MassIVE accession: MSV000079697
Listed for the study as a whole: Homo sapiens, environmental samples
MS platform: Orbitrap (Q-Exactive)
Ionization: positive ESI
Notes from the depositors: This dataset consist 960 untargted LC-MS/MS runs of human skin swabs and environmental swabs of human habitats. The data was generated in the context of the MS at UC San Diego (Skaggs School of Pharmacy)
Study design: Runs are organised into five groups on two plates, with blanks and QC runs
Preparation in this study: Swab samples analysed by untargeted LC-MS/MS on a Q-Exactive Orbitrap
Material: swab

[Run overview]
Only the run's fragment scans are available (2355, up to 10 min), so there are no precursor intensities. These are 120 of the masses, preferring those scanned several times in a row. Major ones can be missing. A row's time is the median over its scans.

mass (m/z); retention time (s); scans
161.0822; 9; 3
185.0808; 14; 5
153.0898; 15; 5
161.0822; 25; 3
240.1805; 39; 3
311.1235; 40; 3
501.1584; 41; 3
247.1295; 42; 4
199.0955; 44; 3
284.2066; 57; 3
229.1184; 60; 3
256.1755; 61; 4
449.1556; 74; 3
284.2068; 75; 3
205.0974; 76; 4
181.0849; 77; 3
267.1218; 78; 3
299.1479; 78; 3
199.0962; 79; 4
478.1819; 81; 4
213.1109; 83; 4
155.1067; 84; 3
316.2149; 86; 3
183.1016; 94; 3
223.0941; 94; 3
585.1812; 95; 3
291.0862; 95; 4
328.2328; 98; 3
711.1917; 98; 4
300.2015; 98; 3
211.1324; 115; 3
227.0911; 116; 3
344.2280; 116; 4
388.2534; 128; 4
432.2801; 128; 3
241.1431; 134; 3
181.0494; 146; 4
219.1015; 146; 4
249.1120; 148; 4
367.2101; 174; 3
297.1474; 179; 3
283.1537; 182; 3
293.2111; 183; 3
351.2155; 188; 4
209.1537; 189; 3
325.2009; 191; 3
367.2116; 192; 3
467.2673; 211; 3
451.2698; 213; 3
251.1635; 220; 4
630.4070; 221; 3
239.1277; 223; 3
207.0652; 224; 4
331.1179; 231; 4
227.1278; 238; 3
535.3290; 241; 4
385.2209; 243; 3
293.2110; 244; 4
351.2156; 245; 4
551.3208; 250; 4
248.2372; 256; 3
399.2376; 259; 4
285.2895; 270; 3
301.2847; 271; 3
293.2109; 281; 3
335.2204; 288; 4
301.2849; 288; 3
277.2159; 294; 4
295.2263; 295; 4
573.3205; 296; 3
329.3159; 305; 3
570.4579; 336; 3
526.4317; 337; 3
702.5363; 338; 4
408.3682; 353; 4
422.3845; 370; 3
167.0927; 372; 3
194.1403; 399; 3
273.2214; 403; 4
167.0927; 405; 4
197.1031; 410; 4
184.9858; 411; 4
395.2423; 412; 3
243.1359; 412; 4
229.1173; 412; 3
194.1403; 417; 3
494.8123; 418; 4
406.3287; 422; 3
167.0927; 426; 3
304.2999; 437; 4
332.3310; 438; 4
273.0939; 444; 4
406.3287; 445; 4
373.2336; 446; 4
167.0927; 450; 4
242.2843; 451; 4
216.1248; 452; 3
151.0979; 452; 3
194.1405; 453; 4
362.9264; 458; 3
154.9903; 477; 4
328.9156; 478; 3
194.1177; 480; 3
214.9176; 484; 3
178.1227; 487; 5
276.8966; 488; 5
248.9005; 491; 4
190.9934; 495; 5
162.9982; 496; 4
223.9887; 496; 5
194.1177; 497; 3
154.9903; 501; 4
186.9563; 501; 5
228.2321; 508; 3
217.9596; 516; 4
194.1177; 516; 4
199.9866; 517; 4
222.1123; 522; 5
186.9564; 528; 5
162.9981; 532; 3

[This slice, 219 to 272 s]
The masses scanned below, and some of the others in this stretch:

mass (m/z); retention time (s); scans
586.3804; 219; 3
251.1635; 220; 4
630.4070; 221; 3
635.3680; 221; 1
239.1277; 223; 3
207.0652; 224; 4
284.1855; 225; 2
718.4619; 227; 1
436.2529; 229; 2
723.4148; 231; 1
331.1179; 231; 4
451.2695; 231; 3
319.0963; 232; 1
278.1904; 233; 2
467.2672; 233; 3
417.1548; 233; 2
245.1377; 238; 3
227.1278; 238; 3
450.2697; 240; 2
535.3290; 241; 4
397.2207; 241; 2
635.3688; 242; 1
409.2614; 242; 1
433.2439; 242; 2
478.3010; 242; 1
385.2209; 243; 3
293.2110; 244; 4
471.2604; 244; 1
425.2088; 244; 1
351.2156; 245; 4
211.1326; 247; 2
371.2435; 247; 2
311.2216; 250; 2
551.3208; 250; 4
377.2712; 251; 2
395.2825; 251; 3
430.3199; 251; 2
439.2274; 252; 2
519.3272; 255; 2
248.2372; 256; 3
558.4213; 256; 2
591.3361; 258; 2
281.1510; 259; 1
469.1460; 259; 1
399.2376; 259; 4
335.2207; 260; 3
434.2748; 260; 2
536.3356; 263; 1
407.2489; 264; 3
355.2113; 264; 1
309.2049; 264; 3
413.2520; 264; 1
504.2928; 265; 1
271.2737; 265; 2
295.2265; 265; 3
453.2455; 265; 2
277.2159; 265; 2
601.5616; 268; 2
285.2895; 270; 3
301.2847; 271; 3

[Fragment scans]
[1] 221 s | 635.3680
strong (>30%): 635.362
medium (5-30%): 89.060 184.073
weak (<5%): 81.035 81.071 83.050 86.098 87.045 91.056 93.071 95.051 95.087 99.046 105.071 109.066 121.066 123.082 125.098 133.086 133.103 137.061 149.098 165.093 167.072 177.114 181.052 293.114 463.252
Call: Fragments with one fitting formula: 133.086 C6H13O3+, 89.060 C4H9O2+. Possible markers: 133.086 (polyethylene glycol unit), 89.060 (polyethylene glycol unit).

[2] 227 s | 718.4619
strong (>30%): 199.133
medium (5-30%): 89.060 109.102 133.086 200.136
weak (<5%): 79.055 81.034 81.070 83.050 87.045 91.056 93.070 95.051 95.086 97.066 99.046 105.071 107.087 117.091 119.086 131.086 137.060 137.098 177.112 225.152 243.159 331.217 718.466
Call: Likely formula C33H64O15 ([M+NH4]+, ion C33H68NO15+).

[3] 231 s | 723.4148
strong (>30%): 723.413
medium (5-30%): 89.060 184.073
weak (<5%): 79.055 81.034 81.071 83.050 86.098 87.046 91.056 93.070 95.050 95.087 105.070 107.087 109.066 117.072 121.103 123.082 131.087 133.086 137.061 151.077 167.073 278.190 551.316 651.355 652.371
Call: Elutes with scan 2, and the two masses fit one molecule, C33H64O15, as [M+NH4]+ there and [M+Na]+ here. Going by this scan only: Fragments with one fitting formula: 105.070 C8H9+, 95.050 C6H7O+, 89.060 C4H9O2+, 83.050 C5H7O+, 81.034 C5H5O+. Possible markers: 89.060 (polyethylene glycol unit).

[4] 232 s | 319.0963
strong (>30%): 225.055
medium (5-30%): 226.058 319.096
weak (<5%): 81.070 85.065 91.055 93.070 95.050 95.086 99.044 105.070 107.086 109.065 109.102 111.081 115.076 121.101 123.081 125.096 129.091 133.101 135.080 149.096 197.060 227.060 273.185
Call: Tentatively Phenolphthalein, O=C1OC(c2ccc(O)cc2)(c2ccc(O)cc2)c2ccccc21 (C20H14O4, [M+H]+).
Possible structures for C20H14O4 [M+H]+ (probability):
- Phenolphthalein, O=C1OC(c2ccc(O)cc2)(c2ccc(O)cc2)c2ccccc21 0.67
- 3,3-bis(3-hydroxyphenyl)-2-benzofuran-1-one, O=C1OC(c2cccc(O)c2)(c2cccc(O)c2)c2ccccc21 0.04
- O=C1C=CC(=C(c2ccc(O)cc2)c2ccccc2C(=O)O)C=C1 0.03
- other 0.26

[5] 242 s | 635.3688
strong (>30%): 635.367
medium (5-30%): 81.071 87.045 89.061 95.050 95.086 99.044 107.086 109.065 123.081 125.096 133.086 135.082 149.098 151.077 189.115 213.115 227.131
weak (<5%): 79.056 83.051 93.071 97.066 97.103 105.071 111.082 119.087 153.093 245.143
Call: Fragments with one fitting formula: 133.086 C6H13O3+, 125.096 C8H13O+, 123.081 C8H11O+, 95.086 C7H11+, 87.045 C4H7O2+. Possible markers: 133.086 (polyethylene glycol unit).

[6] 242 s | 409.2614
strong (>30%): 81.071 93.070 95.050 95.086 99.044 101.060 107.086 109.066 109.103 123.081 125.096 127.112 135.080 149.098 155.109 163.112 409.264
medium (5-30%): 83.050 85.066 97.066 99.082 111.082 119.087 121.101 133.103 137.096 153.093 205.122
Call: Fragments with one fitting formula: 125.096 C8H13O+, 123.081 C8H11O+, 107.086 C8H11+, 101.060 C5H9O2+, 99.044 C5H7O2+.

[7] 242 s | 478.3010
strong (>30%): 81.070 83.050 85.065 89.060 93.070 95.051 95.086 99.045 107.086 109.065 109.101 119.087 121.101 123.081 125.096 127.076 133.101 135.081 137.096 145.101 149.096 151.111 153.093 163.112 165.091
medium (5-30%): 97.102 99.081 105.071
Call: Tentative composition C23H44NO9+.

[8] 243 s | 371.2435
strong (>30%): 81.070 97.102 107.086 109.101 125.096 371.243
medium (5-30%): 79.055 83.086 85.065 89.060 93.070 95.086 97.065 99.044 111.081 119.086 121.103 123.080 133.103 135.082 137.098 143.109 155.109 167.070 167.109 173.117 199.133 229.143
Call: Fragments with one fitting formula: 125.096 C8H13O+, 109.101 C8H13+, 107.086 C8H11+, 97.102 C7H13+, 81.070 C6H9+. Candidate ion formulas, none certain: C20H35O6+ 0.61. Top candidate: [M+H]+ of C20H34O6. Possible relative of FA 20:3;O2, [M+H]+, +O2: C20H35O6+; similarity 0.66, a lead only.

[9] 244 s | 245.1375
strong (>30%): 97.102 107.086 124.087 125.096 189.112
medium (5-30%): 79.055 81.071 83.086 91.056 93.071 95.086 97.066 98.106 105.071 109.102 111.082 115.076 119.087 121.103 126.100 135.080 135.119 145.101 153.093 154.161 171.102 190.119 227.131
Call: Fragments with one fitting formula: 125.096 C8H13O+, 124.087 C6H10N3+, 107.086 C8H11+, 97.102 C7H13+, 83.086 C6H11+. Candidate ion formulas, none certain: C12H21O5+ 0.21. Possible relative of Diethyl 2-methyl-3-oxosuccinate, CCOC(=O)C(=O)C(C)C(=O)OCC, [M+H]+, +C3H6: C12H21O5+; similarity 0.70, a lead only.

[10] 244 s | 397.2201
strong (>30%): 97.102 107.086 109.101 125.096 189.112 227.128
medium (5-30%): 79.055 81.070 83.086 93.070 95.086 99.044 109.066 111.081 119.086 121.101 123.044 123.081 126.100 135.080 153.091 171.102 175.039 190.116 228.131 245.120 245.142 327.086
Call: Fragments with one fitting formula: 125.096 C8H13O+, 109.101 C8H13+, 107.086 C8H11+, 97.102 C7H13+, 81.070 C6H9+. Candidate ion formulas, none certain: C19H34NaO7+ 0.14; C21H33O7+ 0.12.

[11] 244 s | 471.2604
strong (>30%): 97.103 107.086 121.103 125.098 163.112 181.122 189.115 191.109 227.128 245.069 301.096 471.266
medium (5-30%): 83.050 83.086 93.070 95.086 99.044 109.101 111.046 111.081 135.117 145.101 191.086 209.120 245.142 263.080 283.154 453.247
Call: Fragments with one fitting formula: 109.101 C8H13+, 107.086 C8H11+, 99.044 C5H7O2+, 95.086 C7H11+, 93.070 C7H9+.

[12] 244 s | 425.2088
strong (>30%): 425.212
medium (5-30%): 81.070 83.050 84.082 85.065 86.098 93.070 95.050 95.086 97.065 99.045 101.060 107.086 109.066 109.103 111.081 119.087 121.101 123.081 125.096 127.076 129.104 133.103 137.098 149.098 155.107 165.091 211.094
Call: Fragments with one fitting formula: 125.096 C8H13O+, 107.086 C8H11+, 101.060 C5H9O2+, 99.045 C5H7O2+, 95.086 C7H11+.

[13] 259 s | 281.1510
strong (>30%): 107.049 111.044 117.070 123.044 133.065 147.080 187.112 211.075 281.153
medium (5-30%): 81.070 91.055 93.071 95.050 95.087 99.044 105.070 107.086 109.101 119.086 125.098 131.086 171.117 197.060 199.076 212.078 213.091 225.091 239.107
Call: Fragments with one fitting formula: 123.044 C7H7O2+, 117.070 C9H9+, 111.044 C6H7O2+, 107.049 C7H7O+, 91.055 C7H7+. Possible markers: 91.055 (benzyl or tropylium).

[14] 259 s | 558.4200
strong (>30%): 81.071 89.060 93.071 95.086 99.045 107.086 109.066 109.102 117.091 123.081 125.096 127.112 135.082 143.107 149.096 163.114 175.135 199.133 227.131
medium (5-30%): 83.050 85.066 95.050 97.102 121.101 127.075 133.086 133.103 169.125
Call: The ion is C27H60NO10+. A better scan would help confirm this.

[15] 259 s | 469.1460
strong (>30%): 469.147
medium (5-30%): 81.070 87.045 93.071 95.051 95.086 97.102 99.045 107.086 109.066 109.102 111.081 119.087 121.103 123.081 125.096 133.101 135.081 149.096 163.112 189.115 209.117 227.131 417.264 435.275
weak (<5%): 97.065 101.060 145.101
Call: Tentative composition C23H26NaO9+. Another ion of the same compound would help confirm this.

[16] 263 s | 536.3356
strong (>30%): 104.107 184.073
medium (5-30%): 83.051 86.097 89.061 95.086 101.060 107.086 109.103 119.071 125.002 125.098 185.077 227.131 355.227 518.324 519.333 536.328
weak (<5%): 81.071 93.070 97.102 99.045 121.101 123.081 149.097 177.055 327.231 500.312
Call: Mass differences fit H2O to 518.324. Tentatively the lipid LPC 18:2;O (C26H50NO8P, [M+H]+).

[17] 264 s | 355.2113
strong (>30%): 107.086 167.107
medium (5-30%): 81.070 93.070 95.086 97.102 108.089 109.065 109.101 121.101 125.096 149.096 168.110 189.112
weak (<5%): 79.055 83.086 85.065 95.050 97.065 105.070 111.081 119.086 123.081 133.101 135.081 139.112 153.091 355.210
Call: Likely formula C19H30O6 ([M+H]+, ion C19H31O6+).

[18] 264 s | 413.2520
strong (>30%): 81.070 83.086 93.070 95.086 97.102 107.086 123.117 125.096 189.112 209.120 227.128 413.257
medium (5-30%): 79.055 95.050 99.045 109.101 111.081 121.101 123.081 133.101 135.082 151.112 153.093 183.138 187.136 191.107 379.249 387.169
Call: Tentative composition C22H37O7+.

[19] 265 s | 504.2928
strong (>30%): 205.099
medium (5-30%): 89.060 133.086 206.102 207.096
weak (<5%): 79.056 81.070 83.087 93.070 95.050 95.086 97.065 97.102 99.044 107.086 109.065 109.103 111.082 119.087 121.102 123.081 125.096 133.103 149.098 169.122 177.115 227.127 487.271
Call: Fragments with one fitting formula: 133.086 C6H13O3+, 89.060 C4H9O2+.

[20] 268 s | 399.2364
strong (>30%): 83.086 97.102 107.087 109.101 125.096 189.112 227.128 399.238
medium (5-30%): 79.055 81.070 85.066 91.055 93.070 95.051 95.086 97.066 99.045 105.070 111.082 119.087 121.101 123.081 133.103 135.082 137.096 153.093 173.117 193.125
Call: Likely formula C21H34O7 ([M+H]+, ion C21H35O7+).

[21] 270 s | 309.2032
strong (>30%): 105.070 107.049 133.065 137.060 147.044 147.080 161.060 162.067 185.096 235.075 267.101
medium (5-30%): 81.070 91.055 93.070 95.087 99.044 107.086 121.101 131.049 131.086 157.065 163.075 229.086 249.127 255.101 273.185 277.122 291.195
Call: Tentative composition C18H29O4+.

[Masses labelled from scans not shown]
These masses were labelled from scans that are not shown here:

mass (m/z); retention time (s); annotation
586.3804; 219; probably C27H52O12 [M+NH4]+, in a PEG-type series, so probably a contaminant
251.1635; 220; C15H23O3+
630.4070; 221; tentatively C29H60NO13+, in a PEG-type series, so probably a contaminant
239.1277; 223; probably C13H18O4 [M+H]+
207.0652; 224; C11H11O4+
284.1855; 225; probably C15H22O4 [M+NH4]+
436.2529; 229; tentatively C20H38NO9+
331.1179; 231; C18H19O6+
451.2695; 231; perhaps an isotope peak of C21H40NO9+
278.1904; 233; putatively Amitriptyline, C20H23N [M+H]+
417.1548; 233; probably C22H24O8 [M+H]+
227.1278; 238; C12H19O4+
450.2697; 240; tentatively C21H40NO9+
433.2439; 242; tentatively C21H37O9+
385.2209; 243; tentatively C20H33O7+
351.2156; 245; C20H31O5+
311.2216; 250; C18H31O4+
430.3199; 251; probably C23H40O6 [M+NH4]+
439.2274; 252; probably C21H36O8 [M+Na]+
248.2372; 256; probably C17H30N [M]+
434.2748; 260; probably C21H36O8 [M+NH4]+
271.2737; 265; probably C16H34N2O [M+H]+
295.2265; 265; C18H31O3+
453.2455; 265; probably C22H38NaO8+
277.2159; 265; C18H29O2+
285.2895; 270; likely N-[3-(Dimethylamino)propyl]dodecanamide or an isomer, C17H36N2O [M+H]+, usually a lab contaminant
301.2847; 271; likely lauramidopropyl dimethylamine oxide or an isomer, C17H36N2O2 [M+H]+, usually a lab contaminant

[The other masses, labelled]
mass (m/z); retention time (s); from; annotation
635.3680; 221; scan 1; unassigned
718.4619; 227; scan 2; probably C33H64O15 [M+NH4]+
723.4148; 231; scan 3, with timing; probably [M+Na]+ of the molecule that gives 718.4619 (C33H64O15)
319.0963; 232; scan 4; tentatively Phenolphthalein, C20H14O4 [M+H]+, usually a lab contaminant
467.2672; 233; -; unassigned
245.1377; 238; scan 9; unassigned
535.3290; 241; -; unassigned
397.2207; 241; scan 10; unassigned
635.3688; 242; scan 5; unassigned
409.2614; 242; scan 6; unassigned
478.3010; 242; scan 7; tentatively C23H44NO9+
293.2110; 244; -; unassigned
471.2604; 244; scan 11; unassigned
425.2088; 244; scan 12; unassigned
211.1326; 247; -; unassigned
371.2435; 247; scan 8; unassigned
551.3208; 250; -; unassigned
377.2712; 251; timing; probably [M+H-2H2O]+ of the molecule that gives 430.3199 (C23H40O6)
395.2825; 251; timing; probably [M+H-H2O]+ of the molecule that gives 430.3199 (C23H40O6)
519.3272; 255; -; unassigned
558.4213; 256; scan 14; probably C27H60NO10+
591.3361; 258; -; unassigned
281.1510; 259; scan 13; unassigned
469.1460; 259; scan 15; tentatively C23H26NaO9+
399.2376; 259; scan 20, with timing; probably [M+H-H2O]+ of the molecule that gives 434.2748 (C21H36O8)
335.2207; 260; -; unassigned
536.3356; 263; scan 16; tentatively LPC 18:2;O, C26H50NO8P [M+H]+
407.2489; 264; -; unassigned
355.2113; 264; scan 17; probably C19H30O6 [M+H]+
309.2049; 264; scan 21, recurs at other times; tentatively C18H29O4+ (perhaps background, or a peak's tail)
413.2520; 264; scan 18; tentatively C22H37O7+
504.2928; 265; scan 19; unassigned
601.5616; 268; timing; probably [2M+H]+ of the molecule that gives 301.2847 (likely lauramidopropyl dimethylamine oxide or an isomer), usually a lab contaminant

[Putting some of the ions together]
- At 227 s, 2 masses probably come from one molecule, C33H64O15: 718.4619 [M+NH4]+ and 723.4148 [M+Na]+.
- At 251 s, 3 masses probably come from one molecule, C23H40O6: 430.3199 [M+NH4]+, 395.2825 [M+H-H2O]+ and 377.2712 [M+H-2H2O]+.
- At 260 s, 2 masses probably come from one molecule, C21H36O8: 434.2748 [M+NH4]+ and 399.2376 [M+H-H2O]+.
- At 271 s, 2 masses probably come from one molecule, likely lauramidopropyl dimethylamine oxide or an isomer (C17H36N2O2), usually a lab contaminant: 301.2847 [M+H]+ and 601.5616 [2M+H]+.